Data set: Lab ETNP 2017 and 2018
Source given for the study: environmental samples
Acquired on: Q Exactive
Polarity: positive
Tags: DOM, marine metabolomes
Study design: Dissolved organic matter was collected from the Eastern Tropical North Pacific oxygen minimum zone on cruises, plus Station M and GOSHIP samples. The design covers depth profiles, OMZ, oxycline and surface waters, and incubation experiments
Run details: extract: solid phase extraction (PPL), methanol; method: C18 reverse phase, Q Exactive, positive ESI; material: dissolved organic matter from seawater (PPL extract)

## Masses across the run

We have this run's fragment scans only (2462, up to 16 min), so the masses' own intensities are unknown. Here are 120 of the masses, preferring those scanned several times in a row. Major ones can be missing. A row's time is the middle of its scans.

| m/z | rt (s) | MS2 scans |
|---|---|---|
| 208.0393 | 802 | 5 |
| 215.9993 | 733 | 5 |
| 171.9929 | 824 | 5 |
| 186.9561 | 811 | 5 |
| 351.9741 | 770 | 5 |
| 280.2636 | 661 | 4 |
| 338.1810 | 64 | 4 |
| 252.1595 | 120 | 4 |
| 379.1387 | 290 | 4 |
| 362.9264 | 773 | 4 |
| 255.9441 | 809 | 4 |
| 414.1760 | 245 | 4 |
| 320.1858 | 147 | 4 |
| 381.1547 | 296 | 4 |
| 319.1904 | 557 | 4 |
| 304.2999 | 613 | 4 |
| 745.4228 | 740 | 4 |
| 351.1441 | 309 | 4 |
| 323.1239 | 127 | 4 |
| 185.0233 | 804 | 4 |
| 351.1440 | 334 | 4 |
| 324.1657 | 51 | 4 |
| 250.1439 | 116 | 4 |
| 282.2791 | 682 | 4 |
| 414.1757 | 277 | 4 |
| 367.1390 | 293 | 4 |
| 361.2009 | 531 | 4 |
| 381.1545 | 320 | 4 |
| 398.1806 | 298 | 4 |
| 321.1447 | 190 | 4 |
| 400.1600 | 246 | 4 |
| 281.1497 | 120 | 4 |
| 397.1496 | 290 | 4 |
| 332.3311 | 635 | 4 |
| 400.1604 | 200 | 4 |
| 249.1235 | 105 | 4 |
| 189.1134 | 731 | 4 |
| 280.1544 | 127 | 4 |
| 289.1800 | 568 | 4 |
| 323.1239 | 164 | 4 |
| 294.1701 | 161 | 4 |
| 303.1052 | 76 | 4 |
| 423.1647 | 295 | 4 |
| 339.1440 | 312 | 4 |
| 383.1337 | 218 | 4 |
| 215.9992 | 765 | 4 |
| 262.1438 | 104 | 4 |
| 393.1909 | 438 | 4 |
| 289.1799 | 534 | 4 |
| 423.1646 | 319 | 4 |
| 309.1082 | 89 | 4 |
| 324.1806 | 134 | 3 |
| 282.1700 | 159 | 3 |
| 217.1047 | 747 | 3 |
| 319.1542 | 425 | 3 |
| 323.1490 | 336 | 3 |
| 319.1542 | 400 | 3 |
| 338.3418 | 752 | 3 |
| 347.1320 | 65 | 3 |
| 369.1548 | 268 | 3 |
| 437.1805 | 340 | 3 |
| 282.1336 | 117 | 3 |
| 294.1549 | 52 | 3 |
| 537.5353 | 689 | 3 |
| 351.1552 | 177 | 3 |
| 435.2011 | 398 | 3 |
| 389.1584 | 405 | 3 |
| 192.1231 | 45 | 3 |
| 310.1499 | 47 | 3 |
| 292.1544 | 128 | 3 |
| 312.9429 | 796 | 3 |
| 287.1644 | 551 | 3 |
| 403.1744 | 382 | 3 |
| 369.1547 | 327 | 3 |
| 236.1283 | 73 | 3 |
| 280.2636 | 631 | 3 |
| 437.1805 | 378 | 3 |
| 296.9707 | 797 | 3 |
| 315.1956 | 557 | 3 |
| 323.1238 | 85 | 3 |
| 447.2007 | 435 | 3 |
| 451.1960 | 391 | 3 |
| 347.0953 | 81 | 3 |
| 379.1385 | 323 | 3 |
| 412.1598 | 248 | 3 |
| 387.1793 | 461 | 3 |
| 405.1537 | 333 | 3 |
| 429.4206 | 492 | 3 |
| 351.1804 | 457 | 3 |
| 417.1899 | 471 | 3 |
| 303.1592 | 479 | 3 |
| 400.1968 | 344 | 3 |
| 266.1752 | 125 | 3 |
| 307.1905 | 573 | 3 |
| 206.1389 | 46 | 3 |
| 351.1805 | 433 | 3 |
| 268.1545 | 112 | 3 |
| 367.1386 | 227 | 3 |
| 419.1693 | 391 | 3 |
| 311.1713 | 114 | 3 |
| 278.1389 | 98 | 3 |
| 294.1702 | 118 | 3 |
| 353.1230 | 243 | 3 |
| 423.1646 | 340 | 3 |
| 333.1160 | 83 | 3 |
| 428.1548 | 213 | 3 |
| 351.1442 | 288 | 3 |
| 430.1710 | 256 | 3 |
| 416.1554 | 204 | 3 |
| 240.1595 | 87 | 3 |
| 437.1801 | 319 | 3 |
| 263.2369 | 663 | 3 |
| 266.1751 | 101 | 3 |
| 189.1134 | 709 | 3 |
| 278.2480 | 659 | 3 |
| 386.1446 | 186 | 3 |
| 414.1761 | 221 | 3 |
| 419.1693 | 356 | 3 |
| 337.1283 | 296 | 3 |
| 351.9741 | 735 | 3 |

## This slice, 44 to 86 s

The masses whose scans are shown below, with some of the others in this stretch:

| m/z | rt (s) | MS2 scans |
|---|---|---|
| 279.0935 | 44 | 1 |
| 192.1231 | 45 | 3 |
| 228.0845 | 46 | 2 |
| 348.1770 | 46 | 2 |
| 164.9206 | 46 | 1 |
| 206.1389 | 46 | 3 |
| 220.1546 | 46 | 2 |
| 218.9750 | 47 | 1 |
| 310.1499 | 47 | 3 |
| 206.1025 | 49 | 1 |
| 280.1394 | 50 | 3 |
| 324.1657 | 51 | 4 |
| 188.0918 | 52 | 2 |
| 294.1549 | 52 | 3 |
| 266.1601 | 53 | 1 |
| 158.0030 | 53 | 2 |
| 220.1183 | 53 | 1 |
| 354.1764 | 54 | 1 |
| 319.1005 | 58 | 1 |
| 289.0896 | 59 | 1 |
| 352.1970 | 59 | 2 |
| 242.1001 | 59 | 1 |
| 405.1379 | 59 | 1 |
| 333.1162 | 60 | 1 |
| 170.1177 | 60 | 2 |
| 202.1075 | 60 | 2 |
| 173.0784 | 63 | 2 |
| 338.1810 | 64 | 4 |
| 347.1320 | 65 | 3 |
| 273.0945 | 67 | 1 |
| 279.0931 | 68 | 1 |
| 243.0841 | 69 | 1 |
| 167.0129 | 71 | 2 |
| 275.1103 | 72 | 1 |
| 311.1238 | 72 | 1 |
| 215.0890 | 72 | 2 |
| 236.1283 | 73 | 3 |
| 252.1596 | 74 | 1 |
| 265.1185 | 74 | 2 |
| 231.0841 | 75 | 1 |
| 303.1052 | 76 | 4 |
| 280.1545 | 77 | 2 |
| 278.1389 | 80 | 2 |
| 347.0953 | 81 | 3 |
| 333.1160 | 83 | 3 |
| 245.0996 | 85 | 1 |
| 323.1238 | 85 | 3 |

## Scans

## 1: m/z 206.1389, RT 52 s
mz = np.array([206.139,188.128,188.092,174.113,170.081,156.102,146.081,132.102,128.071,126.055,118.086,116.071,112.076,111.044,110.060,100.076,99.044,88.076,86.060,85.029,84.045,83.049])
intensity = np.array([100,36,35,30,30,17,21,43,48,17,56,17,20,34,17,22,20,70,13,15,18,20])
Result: Ion formula C9H20NO4+; adduct and structure open.
Fragment ions: 83.049 = C5H7O+; 84.045 = C4H6NO+; 85.029 = C4H5O2+; 86.060 = C4H8NO+; 88.076 = C4H10NO+; 99.044 = C5H7O2+; 100.076 = C5H10NO+; 110.060 = C6H8NO+; 111.044 = C6H7O2+; 112.076 = C6H10NO+; 116.071 = C5H10NO2+ loss of C4H10O2; 118.086 = C5H12NO2+ loss of C4H8O2; 126.055 = C6H8NO2+; 128.071 = C6H10NO2+; 132.102 = C6H14NO2+ loss of C3H6O2; 146.081 = C6H12NO3+ loss of C3H8O; 156.102 = C8H14NO2+; 174.113 = C8H16NO3+ loss of CH4O; 188.128 = C9H18NO3+ loss of H2O; 206.139 = precursor

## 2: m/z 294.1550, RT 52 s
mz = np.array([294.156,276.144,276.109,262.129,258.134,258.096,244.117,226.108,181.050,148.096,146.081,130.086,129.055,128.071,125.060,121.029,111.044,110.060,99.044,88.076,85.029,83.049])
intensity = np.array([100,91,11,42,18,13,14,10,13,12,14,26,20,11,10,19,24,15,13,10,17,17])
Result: C12H24NO7+; most likely C12H23NO7 as [M+H]+. No structure assigned.
Fragment ions: 83.049 = C5H7O+; 85.029 = C4H5O2+; 88.076 = C4H10NO+; 99.044 = C5H7O2+; 110.060 = C6H8NO+; 111.044 = C6H7O2+; 121.029 = C7H5O2+; 125.060 = C7H9O2+; 128.071 = C6H10NO2+; 129.055 = C6H9O3+; 130.086 = C6H12NO2+; 146.081 = C6H12NO3+; 148.096 = C6H14NO3+; 181.050 = C9H9O4+; 226.108 = C11H16NO4+; 244.117 = C11H18NO5+; 258.134 = C12H20NO5+ loss of 2 H2O; 262.129 = C11H20NO6+ loss of CH4O; 276.144 = C12H22NO6+ loss of H2O; 294.156 = precursor

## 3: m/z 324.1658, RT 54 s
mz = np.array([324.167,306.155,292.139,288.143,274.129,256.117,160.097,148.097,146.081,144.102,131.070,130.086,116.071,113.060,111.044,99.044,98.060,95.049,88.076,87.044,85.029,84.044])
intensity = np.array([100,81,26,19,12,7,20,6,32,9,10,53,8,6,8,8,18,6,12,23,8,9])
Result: Ion formula C13H26NO8+; adduct and structure open.
Fragment ions: 84.044 = C4H6NO+; 85.029 = C4H5O2+; 87.044 = C4H7O2+; 88.076 = C4H10NO+; 95.049 = C6H7O+; 98.060 = C5H8NO+; 99.044 = C5H7O2+; 111.044 = C6H7O2+; 113.060 = C6H9O2+; 116.071 = C5H10NO2+; 130.086 = C6H12NO2+; 131.070 = C6H11O3+; 144.102 = C7H14NO2+; 146.081 = C6H12NO3+; 148.097 = C6H14NO3+; 160.097 = C7H14NO3+; 256.117 = C12H18NO5+; 274.129 = C12H20NO6+; 288.143 = C13H22NO6+ loss of 2 H2O; 292.139 = C12H22NO7+ loss of CH4O; 306.155 = C13H24NO7+ loss of H2O; 324.167 = precursor

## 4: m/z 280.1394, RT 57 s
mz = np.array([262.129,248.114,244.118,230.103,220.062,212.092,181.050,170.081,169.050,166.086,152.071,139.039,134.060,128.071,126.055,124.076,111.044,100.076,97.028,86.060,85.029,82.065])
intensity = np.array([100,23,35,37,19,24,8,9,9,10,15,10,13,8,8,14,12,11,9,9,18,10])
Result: C11H22NO7+; most likely C11H21NO7 as [M+H]+. No structure assigned.
Fragment ions: 82.065 = C5H8N+; 85.029 = C4H5O2+; 86.060 = C4H8NO+; 97.028 = C5H5O2+; 100.076 = C5H10NO+; 111.044 = C6H7O2+; 124.076 = C7H10NO+; 126.055 = C6H8NO2+; 128.071 = C6H10NO2+; 134.060 = C8H8NO+; 139.039 = C7H7O3+; 152.071 = C8H10NO2+; 166.086 = C9H12NO2+; 169.050 = C8H9O4+; 170.081 = C8H12NO3+; 181.050 = C9H9O4+; 212.092 = C10H14NO4+; 230.103 = C10H16NO5+; 244.118 = C11H18NO5+ loss of 2 H2O; 248.114 = C10H18NO6+ loss of CH4O; 262.129 = C11H20NO6+ loss of H2O

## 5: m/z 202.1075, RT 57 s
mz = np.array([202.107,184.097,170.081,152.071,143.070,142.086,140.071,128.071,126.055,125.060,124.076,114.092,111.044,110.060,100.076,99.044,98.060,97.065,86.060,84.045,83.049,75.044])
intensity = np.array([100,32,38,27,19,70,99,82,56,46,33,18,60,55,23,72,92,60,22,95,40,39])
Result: Ion formula C9H16NO4+; adduct and structure open.
Fragment ions: 75.044 = C3H7O2+; 83.049 = C5H7O+; 84.045 = C4H6NO+; 86.060 = C4H8NO+; 97.065 = C6H9O+; 98.060 = C5H8NO+; 99.044 = C5H7O2+; 100.076 = C5H10NO+; 110.060 = C6H8NO+ loss of C3H8O3; 111.044 = C6H7O2+ loss of C3H9NO2; 114.092 = C6H12NO+ loss of C3H4O3; 124.076 = C7H10NO+ loss of C2H6O3; 125.060 = C7H9O2+ loss of C2H7NO2; 126.055 = C6H8NO2+ loss of C3H8O2; 128.071 = C6H10NO2+ loss of C3H6O2; 140.071 = C7H10NO2+ loss of C2H6O2; 142.086 = C7H12NO2+ loss of C2H4O2; 143.070 = C7H11O3+ loss of C2H5NO; 152.071 = C8H10NO2+; 170.081 = C8H12NO3+ loss of CH4O; 184.097 = C9H14NO3+ loss of H2O; 202.107 = precursor

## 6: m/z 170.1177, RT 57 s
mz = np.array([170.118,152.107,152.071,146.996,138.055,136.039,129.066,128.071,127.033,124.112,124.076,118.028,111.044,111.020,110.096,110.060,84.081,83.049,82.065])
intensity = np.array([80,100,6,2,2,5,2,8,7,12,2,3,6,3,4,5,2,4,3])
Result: C9H16NO2+; most likely C9H15NO2 as [M+H]+. No structure assigned.
Fragment ions: 110.060 = C6H8NO+ loss of C3H8O; 110.096 = C7H12N+ loss of C2H4O2; 111.044 = C6H7O2+ loss of C3H9N; 124.112 = C8H14N+ loss of CH2O2; 128.071 = C6H10NO2+ loss of C3H6; 152.107 = C9H14NO+ loss of H2O; 170.118 = precursor

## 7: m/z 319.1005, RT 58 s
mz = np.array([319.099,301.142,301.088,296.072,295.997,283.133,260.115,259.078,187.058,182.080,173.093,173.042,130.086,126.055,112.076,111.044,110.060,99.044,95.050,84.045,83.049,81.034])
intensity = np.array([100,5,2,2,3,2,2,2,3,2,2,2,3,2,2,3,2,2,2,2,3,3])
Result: Ion formula C11H20NaO9+; adduct and structure open. This scan alone may not settle the call.

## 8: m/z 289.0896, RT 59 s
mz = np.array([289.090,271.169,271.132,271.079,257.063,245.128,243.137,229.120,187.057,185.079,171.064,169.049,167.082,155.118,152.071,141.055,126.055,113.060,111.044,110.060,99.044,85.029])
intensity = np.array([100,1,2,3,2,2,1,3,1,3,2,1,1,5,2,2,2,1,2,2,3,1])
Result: Best ion formula, uncertain: C10H18NaO8+.

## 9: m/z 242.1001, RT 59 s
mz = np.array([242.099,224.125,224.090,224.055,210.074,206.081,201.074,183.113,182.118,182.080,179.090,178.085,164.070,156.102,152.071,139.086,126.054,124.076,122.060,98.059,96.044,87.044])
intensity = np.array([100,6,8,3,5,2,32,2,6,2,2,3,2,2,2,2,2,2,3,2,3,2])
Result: Best ion formula, uncertain: C9H17NNaO5+.
Fragment ions: 87.044 = C4H7O2+; 96.044 = C5H6NO+; 98.059 = C5H8NO+; 122.060 = C7H8NO+; 124.076 = C7H10NO+; 126.054 = C6H8NO2+; 152.071 = C8H10NO2+; 156.102 = C8H14NO2+ loss of CH3NaO3; 201.074 = C7H14NaO5+ loss of C2H3N; 210.074 = C8H13NNaO4+ loss of CH4O; 224.090 = C9H15NNaO4+ loss of H2O; 242.099 = precursor

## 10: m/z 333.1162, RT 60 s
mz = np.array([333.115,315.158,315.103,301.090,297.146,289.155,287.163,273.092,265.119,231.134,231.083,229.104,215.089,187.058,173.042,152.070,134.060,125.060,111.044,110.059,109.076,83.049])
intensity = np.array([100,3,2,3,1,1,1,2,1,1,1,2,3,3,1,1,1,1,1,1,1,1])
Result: Best ion formula, uncertain: C12H22NaO9+. This scan alone may not settle the call.

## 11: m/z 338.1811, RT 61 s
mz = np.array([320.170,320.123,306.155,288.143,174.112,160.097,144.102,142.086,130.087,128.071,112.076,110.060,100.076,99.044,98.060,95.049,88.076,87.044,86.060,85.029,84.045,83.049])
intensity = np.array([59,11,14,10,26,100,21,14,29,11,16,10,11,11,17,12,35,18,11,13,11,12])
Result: Ion formula C14H28NO8+; adduct and structure open.
Fragment ions: 83.049 = C5H7O+; 84.045 = C4H6NO+; 85.029 = C4H5O2+; 86.060 = C4H8NO+; 87.044 = C4H7O2+; 88.076 = C4H10NO+; 95.049 = C6H7O+; 98.060 = C5H8NO+; 99.044 = C5H7O2+; 100.076 = C5H10NO+; 110.060 = C6H8NO+; 112.076 = C6H10NO+; 128.071 = C6H10NO2+; 130.087 = C6H12NO2+; 142.086 = C7H12NO2+; 144.102 = C7H14NO2+; 160.097 = C7H14NO3+; 174.112 = C8H16NO3+; 288.143 = C13H22NO6+; 306.155 = C13H24NO7+ loss of CH4O; 320.170 = C14H26NO7+ loss of H2O

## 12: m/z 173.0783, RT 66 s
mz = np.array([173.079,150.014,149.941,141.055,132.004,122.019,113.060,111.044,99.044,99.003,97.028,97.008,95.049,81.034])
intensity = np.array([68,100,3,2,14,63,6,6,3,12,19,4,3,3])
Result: Best ion formula, uncertain: C6H14NaO4+. Some main peaks are unassigned, so the spectrum may be mixed.

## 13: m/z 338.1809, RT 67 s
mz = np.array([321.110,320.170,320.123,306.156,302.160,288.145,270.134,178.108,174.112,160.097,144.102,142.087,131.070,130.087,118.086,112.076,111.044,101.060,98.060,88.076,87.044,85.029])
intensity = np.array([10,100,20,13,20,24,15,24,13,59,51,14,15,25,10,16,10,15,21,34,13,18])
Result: Ion formula C14H28NO8+; adduct and structure open. Likely class: Organooxygen compounds.
Fragment ions: 85.029 = C4H5O2+; 87.044 = C4H7O2+; 88.076 = C4H10NO+; 98.060 = C5H8NO+; 101.060 = C5H9O2+; 111.044 = C6H7O2+; 112.076 = C6H10NO+; 118.086 = C5H12NO2+; 130.087 = C6H12NO2+; 131.070 = C6H11O3+; 142.087 = C7H12NO2+; 144.102 = C7H14NO2+; 160.097 = C7H14NO3+; 174.112 = C8H16NO3+; 178.108 = C7H16NO4+; 270.134 = C13H20NO5+; 288.145 = C13H22NO6+; 302.160 = C14H24NO6+ loss of 2 H2O; 306.156 = C13H24NO7+ loss of CH4O; 320.170 = C14H26NO7+ loss of H2O

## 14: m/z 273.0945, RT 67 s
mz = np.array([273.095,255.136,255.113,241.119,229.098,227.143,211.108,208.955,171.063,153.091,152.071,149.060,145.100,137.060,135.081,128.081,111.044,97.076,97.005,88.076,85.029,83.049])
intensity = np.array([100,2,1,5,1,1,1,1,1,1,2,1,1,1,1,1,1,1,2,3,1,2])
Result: Low-mass fragments fit 152.071 C8H10NO2+, 135.081 C9H11O+, 111.044 C6H7O2+, 97.076 C5H9N2+, 88.076 C4H10NO+, 85.029 C4H5O2+, 83.049 C5H7O+.

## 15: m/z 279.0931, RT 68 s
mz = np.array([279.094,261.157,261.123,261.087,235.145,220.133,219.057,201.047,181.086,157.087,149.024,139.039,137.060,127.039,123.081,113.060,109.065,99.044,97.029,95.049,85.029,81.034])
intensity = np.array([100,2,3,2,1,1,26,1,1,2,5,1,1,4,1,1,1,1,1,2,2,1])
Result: Best ion formula, uncertain: C18H16OP+.

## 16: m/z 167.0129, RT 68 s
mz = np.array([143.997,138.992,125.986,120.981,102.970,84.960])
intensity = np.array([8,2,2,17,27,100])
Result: Reads as inorganic or metal-containing ion.

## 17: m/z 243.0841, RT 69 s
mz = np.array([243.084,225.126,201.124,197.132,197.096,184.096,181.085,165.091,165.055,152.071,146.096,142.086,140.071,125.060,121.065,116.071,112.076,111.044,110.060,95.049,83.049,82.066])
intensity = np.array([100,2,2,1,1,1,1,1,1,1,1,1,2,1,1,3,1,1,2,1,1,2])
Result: Best ion formula, uncertain: C9H16NaO6+. Another ion of the same compound would help confirm this.

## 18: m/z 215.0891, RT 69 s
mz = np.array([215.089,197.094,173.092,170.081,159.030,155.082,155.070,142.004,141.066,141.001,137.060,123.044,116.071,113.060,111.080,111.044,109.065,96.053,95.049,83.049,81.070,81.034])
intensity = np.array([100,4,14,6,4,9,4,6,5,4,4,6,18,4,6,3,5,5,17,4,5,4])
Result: Best ion formula, uncertain: C8H16NaO5+.

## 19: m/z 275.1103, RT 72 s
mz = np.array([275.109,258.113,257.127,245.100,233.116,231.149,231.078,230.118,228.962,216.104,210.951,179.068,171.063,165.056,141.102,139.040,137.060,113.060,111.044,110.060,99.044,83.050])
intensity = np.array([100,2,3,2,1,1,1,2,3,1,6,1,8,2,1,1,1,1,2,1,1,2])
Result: Best ion formula, uncertain: C10H20NaO7+.

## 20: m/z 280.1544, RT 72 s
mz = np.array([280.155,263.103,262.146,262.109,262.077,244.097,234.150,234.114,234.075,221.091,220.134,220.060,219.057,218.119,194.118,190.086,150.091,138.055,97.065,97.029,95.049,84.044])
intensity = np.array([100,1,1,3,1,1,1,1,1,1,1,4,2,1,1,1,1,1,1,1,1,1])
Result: Best ion formula, uncertain: C15H22NO4+.

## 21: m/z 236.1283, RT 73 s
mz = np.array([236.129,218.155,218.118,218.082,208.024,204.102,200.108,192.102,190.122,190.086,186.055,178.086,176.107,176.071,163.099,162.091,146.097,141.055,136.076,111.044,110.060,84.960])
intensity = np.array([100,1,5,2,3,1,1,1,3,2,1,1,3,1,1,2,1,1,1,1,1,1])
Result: Ion formula C13H18NO3+; adduct and structure open.
Fragment ions: 110.060 = C6H8NO+; 111.044 = C6H7O2+; 136.076 = C8H10NO+; 141.055 = C7H9O3+ loss of C6H9N; 146.097 = C10H12N+ loss of C3H6O3; 162.091 = C10H12NO+ loss of C3H6O2; 163.099 = C10H13NO+•; 176.071 = C10H10NO2+ loss of C3H8O; 176.107 = C11H14NO+ loss of C2H4O2; 178.086 = C10H12NO2+ loss of C3H6O; 190.086 = C11H12NO2+ loss of C2H6O; 190.122 = C12H16NO+ loss of CH2O2; 192.102 = C11H14NO2+ loss of C2H4O; 200.108 = C13H14NO+ loss of 2 H2O; 204.102 = C12H14NO2+ loss of CH4O; 218.118 = C13H16NO2+ loss of H2O; 236.129 = precursor

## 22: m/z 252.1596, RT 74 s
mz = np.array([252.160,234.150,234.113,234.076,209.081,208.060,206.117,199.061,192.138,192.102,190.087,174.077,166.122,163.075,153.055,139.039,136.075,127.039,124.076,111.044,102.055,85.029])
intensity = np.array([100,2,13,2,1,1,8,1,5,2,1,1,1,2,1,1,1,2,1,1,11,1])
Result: Best ion formula, uncertain: C14H22NO3+.
Fragment ions: 85.029 = C4H5O2+; 102.055 = C4H8NO2+; 111.044 = C6H7O2+; 124.076 = C7H10NO+; 127.039 = C6H7O3+; 136.075 = C8H10NO+; 139.039 = C7H7O3+; 153.055 = C8H9O3+ loss of C6H13N; 163.075 = C10H11O2+ loss of C4H11NO; 166.122 = C10H16NO+ loss of C4H6O2; 190.087 = C11H12NO2+; 192.102 = C11H14NO2+ loss of C3H8O; 192.138 = C12H18NO+ loss of C2H4O2; 206.117 = C12H16NO2+ loss of C2H6O; 234.150 = C14H20NO2+ loss of H2O; 252.160 = precursor

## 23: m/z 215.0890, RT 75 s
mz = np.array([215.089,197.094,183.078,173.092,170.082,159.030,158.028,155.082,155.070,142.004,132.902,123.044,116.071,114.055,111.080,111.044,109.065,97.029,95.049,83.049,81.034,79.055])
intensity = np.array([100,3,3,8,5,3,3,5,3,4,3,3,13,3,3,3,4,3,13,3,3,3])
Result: Best ion formula, uncertain: C8H16NaO5+.

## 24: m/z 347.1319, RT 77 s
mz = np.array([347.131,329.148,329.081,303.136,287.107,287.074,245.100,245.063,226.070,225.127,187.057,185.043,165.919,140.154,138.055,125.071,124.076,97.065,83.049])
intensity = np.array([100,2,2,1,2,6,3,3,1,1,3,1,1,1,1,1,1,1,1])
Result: Best ion formula, uncertain: C13H24NaO9+. This scan alone may not settle the call.
Fragment ions: 83.049 = C5H7O+; 97.065 = C6H9O+; 185.043 = C6H10NaO5+; 187.057 = C6H12NaO5+; 245.063 = C8H14NaO7+; 245.100 = C9H18NaO6+; 287.074 = C10H16NaO8+ loss of C3H8O; 347.131 = precursor

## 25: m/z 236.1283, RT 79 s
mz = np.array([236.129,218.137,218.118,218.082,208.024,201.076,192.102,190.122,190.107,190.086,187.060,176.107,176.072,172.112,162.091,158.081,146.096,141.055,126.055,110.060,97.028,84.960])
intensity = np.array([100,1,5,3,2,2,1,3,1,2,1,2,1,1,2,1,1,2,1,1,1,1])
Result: Ion formula C13H18NO3+; adduct and structure open.
Fragment ions: 97.028 = C5H5O2+; 110.060 = C6H8NO+; 126.055 = C6H8NO2+; 141.055 = C7H9O3+ loss of C6H9N; 146.096 = C10H12N+ loss of C3H6O3; 158.081 = C7H12NO3+ loss of C6H6; 162.091 = C10H12NO+ loss of C3H6O2; 172.112 = C12H14N+ loss of CH2O2 + H2O; 176.072 = C10H10NO2+ loss of C3H8O; 176.107 = C11H14NO+ loss of C2H4O2; 190.086 = C11H12NO2+ loss of C2H6O; 190.122 = C12H16NO+ loss of CH2O2; 192.102 = C11H14NO2+ loss of C2H4O; 218.118 = C13H16NO2+ loss of H2O; 236.129 = precursor

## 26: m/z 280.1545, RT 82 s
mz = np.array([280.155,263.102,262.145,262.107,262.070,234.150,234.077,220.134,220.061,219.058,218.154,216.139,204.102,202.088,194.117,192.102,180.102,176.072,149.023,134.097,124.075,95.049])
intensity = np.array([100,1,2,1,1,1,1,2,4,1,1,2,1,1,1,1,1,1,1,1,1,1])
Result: Best ion formula, uncertain: C15H22NO4+.
Fragment ions: 95.049 = C6H7O+; 124.075 = C7H10NO+; 134.097 = C9H12N+; 149.023 = C8H5O3+; 176.072 = C10H10NO2+; 180.102 = C10H14NO2+; 192.102 = C11H14NO2+ loss of C4H8O2; 194.117 = C11H16NO2+ loss of C4H6O2; 204.102 = C12H14NO2+ loss of C3H8O2; 216.139 = C14H18NO+ loss of CH2O2 + H2O; 218.154 = C14H20NO+ loss of CH2O3; 220.134 = C13H18NO2+ loss of C2H4O2; 234.150 = C14H20NO2+ loss of CH2O2; 262.145 = C15H20NO3+ loss of H2O; 280.155 = precursor

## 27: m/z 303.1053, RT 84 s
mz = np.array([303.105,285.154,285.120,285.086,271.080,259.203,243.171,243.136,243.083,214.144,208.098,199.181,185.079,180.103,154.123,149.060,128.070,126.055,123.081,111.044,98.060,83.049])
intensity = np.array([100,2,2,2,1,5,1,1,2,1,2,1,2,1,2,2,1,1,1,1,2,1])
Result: Neutral losses: CH4O to 271.080. Low-mass fragments fit 128.070 C6H10NO2+, 126.055 C6H8NO2+, 111.044 C6H7O2+, 98.060 C5H8NO+, 83.049 C5H7O+.

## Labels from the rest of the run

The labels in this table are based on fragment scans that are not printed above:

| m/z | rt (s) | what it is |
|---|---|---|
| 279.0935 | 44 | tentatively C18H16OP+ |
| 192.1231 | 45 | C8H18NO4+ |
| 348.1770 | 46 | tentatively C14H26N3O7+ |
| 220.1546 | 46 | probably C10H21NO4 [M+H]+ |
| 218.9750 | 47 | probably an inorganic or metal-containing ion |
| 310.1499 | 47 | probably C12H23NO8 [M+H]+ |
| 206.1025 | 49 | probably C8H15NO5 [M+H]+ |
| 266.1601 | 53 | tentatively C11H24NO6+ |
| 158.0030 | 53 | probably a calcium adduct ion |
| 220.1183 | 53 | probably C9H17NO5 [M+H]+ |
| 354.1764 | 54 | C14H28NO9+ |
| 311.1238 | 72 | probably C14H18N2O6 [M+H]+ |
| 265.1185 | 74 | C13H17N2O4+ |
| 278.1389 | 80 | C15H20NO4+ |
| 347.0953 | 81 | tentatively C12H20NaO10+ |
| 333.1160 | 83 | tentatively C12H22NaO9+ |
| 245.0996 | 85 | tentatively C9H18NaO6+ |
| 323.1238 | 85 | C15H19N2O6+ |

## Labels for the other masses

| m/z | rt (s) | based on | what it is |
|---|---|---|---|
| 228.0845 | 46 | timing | probably [M+Na]+ of the molecule that gives 206.1025 (C8H15NO5) |
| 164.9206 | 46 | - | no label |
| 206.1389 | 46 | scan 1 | C9H20NO4+ |
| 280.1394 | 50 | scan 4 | probably C11H21NO7 [M+H]+ |
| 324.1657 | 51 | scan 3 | C13H26NO8+ |
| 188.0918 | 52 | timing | probably [M+H-H2O]+ of the molecule that gives 206.1025 (C8H15NO5) |
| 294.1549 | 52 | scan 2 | probably C12H23NO7 [M+H]+ |
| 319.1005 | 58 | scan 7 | probably C11H20NaO9+ |
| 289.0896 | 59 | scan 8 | tentatively C10H18NaO8+ |
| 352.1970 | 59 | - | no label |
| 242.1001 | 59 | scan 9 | tentatively C9H17NNaO5+ |
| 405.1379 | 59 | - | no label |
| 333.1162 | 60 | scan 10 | tentatively C12H22NaO9+ |
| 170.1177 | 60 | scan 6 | probably C9H15NO2 [M+H]+ |
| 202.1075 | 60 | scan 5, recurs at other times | C9H16NO4+ (perhaps background, or a peak's tail) |
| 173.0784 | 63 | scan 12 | tentatively C6H14NaO4+ (the spectrum may be mixed) |
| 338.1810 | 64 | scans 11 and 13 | C14H28NO8+ |
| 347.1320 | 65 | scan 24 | tentatively C13H24NaO9+ |
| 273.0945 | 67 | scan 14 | no label |
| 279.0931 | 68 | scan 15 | tentatively C18H16OP+ |
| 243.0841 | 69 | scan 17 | tentatively C9H16NaO6+ |
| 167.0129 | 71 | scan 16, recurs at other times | probably an inorganic or metal-containing ion (perhaps background, or a peak's tail) |
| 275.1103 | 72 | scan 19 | tentatively C10H20NaO7+ |
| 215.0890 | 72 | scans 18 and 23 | tentatively C8H16NaO5+ |
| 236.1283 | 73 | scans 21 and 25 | C13H18NO3+ |
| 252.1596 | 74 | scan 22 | tentatively C14H22NO3+ |
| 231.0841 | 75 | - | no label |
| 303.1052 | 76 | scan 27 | no label |
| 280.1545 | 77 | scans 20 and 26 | tentatively C15H22NO4+ |

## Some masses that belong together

- At 49 s, 3 masses probably come from one molecule, C8H15NO5: 206.1025 [M+H]+, 228.0845 [M+Na]+ and 188.0918 [M+H-H2O]+.